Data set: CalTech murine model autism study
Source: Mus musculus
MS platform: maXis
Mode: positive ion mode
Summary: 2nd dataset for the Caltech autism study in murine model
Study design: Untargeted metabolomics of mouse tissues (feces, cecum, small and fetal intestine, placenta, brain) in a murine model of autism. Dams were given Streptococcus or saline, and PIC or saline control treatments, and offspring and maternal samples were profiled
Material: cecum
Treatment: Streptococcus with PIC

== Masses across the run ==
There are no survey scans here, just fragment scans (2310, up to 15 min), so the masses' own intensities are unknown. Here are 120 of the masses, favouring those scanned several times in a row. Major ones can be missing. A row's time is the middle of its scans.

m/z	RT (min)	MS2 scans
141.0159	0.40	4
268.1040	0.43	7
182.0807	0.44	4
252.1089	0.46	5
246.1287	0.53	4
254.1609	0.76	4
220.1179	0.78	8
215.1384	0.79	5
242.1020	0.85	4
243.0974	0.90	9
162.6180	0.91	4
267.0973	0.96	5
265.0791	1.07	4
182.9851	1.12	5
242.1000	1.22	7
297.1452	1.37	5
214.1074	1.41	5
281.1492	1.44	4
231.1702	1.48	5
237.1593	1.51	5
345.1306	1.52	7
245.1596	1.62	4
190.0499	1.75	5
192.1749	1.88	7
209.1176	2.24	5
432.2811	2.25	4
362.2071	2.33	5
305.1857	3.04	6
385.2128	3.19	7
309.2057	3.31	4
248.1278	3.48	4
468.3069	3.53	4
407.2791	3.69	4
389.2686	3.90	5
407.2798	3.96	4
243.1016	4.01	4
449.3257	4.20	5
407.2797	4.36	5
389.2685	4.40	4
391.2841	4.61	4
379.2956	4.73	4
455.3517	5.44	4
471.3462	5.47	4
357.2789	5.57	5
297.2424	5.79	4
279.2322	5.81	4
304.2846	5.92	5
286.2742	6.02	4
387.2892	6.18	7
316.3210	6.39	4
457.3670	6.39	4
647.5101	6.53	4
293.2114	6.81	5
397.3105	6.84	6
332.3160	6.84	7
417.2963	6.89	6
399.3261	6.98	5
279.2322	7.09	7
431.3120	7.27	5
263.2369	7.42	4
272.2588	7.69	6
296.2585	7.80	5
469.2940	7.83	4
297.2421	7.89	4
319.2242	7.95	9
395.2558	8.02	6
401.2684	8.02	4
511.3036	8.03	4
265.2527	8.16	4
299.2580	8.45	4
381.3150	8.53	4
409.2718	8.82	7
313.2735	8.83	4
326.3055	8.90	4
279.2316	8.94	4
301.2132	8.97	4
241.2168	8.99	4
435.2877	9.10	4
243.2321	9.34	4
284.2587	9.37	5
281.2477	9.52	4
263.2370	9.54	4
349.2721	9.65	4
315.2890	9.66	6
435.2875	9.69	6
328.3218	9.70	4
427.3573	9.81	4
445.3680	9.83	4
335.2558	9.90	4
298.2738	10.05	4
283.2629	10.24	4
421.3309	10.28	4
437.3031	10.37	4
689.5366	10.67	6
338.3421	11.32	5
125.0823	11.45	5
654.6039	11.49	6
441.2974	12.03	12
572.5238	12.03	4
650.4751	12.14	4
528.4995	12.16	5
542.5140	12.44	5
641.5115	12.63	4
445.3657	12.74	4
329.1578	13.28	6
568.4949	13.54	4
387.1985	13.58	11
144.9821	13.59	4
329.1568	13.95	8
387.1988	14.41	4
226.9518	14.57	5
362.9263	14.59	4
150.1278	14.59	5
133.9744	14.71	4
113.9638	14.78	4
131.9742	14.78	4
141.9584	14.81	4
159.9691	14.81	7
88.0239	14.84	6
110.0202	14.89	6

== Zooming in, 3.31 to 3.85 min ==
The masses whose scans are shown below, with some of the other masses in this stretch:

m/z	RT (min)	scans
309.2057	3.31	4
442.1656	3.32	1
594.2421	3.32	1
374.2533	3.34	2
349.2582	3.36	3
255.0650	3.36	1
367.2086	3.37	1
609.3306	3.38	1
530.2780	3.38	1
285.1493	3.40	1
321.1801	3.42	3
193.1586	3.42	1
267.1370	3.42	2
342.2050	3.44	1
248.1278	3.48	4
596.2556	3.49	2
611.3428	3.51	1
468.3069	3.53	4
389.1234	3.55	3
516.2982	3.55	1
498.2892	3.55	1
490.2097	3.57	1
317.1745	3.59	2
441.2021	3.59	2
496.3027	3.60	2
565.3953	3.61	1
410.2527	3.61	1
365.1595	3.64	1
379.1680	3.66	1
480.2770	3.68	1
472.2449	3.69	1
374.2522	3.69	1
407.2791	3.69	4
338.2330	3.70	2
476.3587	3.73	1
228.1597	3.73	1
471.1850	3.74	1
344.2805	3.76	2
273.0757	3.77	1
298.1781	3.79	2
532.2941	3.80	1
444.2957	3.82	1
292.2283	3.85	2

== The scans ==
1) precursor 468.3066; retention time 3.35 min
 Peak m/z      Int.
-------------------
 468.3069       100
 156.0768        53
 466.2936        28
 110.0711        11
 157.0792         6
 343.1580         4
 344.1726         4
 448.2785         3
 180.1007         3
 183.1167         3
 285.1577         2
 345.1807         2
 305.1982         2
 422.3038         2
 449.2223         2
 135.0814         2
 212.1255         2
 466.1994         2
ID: Tentative composition C24H42N3O6+.
Peaks: 468.3069 = C24H42N3O6+ (precursor) | 422.3038 = C23H40N3O4+ loss of CH2O2 | 183.1167 = C14H15+ | 180.1007 = C10H14NO2+ | 156.0768 = C6H10N3O2+ | 135.0814 = C9H11O+ | 110.0711 = C5H8N3+

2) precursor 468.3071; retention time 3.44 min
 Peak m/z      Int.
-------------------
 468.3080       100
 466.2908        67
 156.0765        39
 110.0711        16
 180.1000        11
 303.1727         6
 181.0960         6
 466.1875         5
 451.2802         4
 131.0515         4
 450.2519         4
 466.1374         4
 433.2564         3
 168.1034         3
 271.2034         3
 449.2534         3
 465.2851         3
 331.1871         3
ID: Tentative composition C22H47NO7P+. This scan alone may not settle the call.

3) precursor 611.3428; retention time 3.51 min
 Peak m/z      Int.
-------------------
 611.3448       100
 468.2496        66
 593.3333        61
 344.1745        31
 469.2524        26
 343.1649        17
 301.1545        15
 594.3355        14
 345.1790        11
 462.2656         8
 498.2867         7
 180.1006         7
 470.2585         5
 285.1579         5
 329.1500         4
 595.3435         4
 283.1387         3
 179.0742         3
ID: C33H47N4O7+; most likely C33H46N4O7 as [M+H]+. No structure assigned.
Peaks: 611.3448 = C33H47N4O7+ (precursor) | 593.3333 = C33H45N4O6+ loss of H2O | 498.2867 = C29H40NO6+ loss of C4H7N3O | 468.2496 = C26H34N3O5+ loss of C7H13NO2 | 462.2656 = C29H36NO4+ loss of C4H11N3O3 | 344.1745 = C22H22N3O+ | 343.1649 = C19H23N2O4+ | 329.1500 = C18H21N2O4+ | 301.1545 = C17H21N2O3+ | 283.1387 = C12H19N4O4+
Chance of each structure for C33H46N4O7 [M+H]+: CCC1C(C=C2NC(Cc3[nH]c(CC4NC(=O)C(C(C)O)=C4C)c(C)c3CCC(=O)O)=C(CCC(=O)O)C2C)NC(=O)C1C 6% | CC=C1C(O)NC(Cc2[nH]c(C=c3[nH]c(=C(O)C4NC(=O)C(C)C4CC)c(C)c3CCC(=O)O)c(CCC(=O)O)c2C)C1C 6% | none of these 88%

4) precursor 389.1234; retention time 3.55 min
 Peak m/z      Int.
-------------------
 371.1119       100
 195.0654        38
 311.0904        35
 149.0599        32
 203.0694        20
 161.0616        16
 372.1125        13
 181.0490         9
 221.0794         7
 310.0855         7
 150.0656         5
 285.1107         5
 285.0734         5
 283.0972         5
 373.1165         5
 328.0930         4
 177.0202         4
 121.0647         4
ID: C20H21O8+; most likely C20H20O8 as [M+H]+. No structure assigned.
Peaks: 371.1119 = C20H19O7+ loss of H2O | 311.0904 = C18H15O5+ loss of C2H6O3 | 285.1107 = C17H17O4+ loss of C3H4O4 | 283.0972 = C17H15O4+ loss of C3H6O4 | 221.0794 = C12H13O4+ loss of C8H8O4 | 203.0694 = C12H11O3+ loss of C8H10O5 | 195.0654 = C10H11O4+ loss of C10H10O4 | 181.0490 = C9H9O4+ | 149.0599 = C9H9O2+

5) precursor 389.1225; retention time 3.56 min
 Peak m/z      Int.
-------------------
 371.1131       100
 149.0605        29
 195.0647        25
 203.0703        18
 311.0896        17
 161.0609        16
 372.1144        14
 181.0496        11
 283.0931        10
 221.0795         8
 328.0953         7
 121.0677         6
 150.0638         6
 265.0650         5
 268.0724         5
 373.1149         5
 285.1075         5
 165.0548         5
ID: C20H21O8+; most likely C20H20O8 as [M+H]+. No structure assigned.
Peaks: 371.1131 = C20H19O7+ loss of H2O | 311.0896 = C18H15O5+ loss of C2H6O3 | 221.0795 = C12H13O4+ loss of C8H8O4 | 203.0703 = C12H11O3+ loss of C8H10O5 | 195.0647 = C10H11O4+ loss of C10H10O4 | 181.0496 = C9H9O4+ | 165.0548 = C9H9O3+ | 161.0609 = C10H9O2+ | 149.0605 = C9H9O2+

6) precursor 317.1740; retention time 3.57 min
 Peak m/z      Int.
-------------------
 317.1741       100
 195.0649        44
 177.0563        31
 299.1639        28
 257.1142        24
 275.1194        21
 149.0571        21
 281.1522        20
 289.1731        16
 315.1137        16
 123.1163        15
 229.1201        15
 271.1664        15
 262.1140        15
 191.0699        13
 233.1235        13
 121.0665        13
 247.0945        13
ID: C19H25O4+; most likely C19H24O4 as [M+H]+. No structure assigned.

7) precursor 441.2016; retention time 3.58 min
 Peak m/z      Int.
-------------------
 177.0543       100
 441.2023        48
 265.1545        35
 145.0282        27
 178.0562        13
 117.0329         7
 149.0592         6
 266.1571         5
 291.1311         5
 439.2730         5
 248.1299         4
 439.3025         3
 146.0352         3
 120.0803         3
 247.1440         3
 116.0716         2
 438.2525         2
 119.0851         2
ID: Level 3: C24H28N2O6 | [M+H]+ | Diferuloyl putrescine or isomer | COc1cc(C=CC(=O)NCCCCNC(=O)C=Cc2ccc(O)c(OC)c2)ccc1O.
Peaks: 441.2023 = C24H29N2O6+ (precursor) | 265.1545 = C14H21N2O3+ loss of C10H8O3 | 248.1299 = C14H18NO3+ loss of C10H11NO3 | 247.1440 = C14H19N2O2+ loss of C10H10O4 | 177.0543 = C10H9O3+ | 149.0592 = C9H9O2+ | 145.0282 = C9H5O2+ | 117.0329 = C8H5O+

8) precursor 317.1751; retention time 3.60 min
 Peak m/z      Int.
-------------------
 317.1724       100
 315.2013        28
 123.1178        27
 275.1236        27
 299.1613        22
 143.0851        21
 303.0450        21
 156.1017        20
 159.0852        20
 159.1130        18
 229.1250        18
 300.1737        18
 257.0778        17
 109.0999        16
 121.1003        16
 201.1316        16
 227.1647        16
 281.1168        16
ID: Tentative composition C19H25O4+. Much of the strong signal is not assigned to this ion.

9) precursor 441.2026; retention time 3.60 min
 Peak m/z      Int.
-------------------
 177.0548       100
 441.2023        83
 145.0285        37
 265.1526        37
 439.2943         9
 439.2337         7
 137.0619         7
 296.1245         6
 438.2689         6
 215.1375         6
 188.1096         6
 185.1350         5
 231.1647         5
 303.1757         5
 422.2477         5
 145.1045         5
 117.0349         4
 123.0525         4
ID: [M+H]+ of C24H28N2O6; probably Diferuloyl putrescine, COc1cc(C=CC(=O)NCCCCNC(=O)C=Cc2ccc(O)c(OC)c2)ccc1O or a near isomer. Likely class: Cinnamic acids and derivatives.
Peaks: 441.2023 = C24H29N2O6+ (precursor) | 303.1757 = C22H23O+ loss of C2H6N2O5 | 215.1375 = C10H19N2O3+ | 177.0548 = C10H9O3+ | 145.0285 = C9H5O2+ | 117.0349 = C8H5O+
Chance of each structure for C24H28N2O6 [M+H]+: Diferuloyl putrescine, COc1cc(C=CC(=O)NCCCCNC(=O)C=Cc2ccc(O)c(OC)c2)ccc1O 43% | COc1cc(C=CC(=O)N(CCCCN)C(=O)C=Cc2ccc(O)c(OC)c2)ccc1O 5% | COc1ccc(C=CC(=O)NCCCCNC(=O)C=Cc2ccc(OC)c(O)c2)cc1O 3% | none of these 49%

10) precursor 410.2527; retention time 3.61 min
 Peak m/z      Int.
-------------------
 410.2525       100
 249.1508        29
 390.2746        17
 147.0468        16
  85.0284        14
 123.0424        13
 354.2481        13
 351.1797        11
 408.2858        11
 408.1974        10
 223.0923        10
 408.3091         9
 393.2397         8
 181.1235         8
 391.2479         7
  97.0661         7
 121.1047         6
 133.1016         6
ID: Tentative composition C22H36NO6+.

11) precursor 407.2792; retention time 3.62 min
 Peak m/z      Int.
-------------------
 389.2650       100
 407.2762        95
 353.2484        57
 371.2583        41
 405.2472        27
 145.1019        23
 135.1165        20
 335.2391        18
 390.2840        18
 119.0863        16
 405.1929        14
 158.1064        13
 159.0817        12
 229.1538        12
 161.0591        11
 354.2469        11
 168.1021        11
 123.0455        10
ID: Ion formula C24H39O5+; adduct and structure open.

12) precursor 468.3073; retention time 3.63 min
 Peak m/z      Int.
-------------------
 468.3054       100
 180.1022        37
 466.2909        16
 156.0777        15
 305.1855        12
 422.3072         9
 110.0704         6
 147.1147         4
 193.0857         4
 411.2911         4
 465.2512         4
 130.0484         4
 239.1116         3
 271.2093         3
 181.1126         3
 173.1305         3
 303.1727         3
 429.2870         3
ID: Tentative composition C22H47NO7P+. This scan alone may not settle the call.
Peaks: 468.3054 = C22H47NO7P+ (precursor) | 305.1855 = C15H30O4P+ loss of C7H17NO3 | 193.0857 = C11H13O3+ | 180.1022 = C10H14NO2+ | 156.0777 = C4H15NO3P+

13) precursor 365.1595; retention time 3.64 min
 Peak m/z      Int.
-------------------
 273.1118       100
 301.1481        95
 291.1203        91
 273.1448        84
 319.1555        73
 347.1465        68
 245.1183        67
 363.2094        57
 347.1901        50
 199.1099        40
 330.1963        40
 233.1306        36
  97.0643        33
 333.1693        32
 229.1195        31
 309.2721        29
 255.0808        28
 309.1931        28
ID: C19H25O7+; most likely C19H24O7 as [M+H]+. No structure assigned. Much of the strong signal is not assigned to this ion.

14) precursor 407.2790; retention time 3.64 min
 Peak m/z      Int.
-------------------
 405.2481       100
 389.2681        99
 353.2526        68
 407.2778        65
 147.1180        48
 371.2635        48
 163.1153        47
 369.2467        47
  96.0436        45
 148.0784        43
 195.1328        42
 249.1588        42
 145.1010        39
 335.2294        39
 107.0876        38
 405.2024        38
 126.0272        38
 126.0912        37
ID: Ion formula C24H39O5+; adduct and structure open. Much of the strong signal is not assigned to this ion.

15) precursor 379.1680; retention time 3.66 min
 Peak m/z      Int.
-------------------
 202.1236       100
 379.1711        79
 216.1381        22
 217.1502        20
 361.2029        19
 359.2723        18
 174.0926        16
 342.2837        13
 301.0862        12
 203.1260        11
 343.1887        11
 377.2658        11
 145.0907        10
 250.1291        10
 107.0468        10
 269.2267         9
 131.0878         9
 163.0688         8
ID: Tentative composition C19H27N2O4S+. This ion alone may not settle the call.
Peaks: 379.1711 = C19H27N2O4S+ (precursor) | 216.1381 = C14H18NO+ loss of C5H9NO3S | 202.1236 = C13H16NO+ loss of C6H11NO3S | 174.0926 = C11H12NO+ | 131.0878 = C7H15S+

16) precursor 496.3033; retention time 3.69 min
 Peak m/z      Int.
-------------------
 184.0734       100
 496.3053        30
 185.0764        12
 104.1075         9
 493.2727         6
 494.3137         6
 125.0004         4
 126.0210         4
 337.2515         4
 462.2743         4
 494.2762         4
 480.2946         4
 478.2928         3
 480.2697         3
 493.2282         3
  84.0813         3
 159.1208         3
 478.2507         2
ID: A weak lead: PC 15:0, C23H46NO8P, [M+H]+.
Peaks: 496.3053 = C23H47NO8P+ (precursor) | 184.0734 = C5H15NO4P+ | 125.0004 = C2H6O4P+ | 104.1075 = C5H14NO+

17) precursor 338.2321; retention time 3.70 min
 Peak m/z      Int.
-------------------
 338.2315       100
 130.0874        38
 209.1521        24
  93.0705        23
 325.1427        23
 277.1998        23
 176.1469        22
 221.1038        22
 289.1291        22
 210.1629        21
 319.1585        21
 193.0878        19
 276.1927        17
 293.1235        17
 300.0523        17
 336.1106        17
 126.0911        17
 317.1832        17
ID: Tentative composition C19H32NO4+.

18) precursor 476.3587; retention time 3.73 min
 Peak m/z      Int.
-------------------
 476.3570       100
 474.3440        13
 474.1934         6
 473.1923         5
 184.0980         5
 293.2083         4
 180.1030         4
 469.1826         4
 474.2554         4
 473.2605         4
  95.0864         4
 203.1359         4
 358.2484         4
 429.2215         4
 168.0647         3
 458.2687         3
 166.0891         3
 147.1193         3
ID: Small ions: 95.0864 C7H11+. Formula: undetermined. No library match.

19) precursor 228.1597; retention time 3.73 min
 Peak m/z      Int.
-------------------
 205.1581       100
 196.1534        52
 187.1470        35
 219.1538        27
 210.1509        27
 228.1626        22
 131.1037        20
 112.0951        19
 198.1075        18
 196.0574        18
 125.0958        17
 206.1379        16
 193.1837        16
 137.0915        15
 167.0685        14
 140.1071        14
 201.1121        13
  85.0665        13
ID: Tentative composition C12H22NO3+. Much of the strong signal is not assigned to this ion.

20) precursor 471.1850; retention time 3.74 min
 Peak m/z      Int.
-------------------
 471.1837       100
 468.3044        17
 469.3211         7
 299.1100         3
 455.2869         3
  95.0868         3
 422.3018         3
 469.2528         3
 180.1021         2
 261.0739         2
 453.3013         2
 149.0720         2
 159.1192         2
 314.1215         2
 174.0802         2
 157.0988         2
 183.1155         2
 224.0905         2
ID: Small ions: 95.0868 C7H11+. Formula: undetermined. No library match.

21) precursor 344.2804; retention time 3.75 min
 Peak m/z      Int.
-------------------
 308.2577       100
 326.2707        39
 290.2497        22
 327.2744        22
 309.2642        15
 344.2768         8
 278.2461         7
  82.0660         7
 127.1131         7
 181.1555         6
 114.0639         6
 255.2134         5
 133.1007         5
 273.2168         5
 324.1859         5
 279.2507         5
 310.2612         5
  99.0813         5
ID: Ion formula C19H38NO4+; adduct and structure open.
Peaks: 344.2768 = C19H38NO4+ (precursor) | 326.2707 = C19H36NO3+ loss of H2O | 308.2577 = C19H34NO2+ loss of 2 H2O | 290.2497 = C19H32NO+ loss of 3 H2O | 278.2461 = C18H32NO+ | 133.1007 = C10H13+ | 127.1131 = C8H15O+ | 99.0813 = C6H11O+ | 82.0660 = C5H8N+

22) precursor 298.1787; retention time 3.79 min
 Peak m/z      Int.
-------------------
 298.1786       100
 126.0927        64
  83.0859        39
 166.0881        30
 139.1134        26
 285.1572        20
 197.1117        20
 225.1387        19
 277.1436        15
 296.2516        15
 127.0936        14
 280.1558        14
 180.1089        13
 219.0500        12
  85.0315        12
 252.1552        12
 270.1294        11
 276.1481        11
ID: Small ions: 126.0927 C7H12NO+, 83.0859 C6H11+. Formula: undetermined. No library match.

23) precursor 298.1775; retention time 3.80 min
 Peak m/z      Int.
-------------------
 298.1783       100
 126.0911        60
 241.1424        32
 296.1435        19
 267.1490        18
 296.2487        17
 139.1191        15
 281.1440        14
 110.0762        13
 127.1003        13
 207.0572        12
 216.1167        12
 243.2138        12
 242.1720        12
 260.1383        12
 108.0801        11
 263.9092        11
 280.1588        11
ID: Formula: undetermined. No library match.

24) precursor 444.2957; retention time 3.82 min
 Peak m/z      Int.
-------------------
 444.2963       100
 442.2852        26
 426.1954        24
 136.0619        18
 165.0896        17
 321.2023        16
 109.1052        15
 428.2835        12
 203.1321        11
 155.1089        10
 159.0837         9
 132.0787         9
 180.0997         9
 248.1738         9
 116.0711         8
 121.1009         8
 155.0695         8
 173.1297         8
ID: Small ions: 121.1009 C9H13+, 116.0711 C5H10NO2+. Formula: undetermined. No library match.

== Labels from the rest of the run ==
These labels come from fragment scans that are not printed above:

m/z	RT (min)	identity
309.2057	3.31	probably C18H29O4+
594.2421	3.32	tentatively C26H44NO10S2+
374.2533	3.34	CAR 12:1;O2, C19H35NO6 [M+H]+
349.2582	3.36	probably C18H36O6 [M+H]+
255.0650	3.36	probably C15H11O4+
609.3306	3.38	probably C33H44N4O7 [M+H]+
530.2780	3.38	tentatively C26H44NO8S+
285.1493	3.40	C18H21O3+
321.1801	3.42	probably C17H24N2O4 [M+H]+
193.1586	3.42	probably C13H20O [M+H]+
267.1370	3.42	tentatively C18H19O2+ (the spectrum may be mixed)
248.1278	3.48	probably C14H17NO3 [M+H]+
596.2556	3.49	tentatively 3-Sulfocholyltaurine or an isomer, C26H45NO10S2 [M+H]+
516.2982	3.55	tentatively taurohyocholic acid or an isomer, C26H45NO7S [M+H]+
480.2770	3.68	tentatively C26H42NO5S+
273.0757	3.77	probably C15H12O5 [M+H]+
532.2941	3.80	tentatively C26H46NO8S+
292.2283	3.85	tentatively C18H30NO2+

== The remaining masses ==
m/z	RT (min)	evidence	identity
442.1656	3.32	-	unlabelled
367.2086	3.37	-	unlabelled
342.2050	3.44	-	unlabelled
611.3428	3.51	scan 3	probably C33H46N4O7 [M+H]+
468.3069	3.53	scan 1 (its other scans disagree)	tentatively C24H42N3O6+
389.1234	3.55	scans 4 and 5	probably C20H20O8 [M+H]+
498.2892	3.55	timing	probably [M+H-H2O]+ of the molecule that gives 516.2982 (tentatively taurohyocholic acid or an isomer)
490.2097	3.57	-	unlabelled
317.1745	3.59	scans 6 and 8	probably C19H24O4 [M+H]+
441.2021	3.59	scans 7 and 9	likely Diferuloyl putrescine or an isomer, C24H28N2O6 [M+H]+
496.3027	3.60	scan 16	tentatively PC 15:0, C23H46NO8P [M+H]+
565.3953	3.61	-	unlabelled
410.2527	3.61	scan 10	tentatively C22H36NO6+
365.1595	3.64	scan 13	probably C19H24O7 [M+H]+ (the spectrum may be mixed)
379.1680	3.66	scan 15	tentatively C19H27N2O4S+
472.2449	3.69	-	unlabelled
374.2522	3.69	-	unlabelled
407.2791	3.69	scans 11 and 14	probably C24H39O5+
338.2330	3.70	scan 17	tentatively C19H32NO4+
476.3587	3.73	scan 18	unlabelled
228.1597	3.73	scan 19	tentatively C12H22NO3+ (the spectrum may be mixed)
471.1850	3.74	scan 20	unlabelled
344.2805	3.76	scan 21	C19H38NO4+
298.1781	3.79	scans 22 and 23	unlabelled
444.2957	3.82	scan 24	unlabelled

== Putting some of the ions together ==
- At 3.55 min, 2 masses probably come from one molecule, tentatively taurohyocholic acid or an isomer (C26H45NO7S): 516.2982 [M+H]+ and 498.2892 [M+H-H2O]+.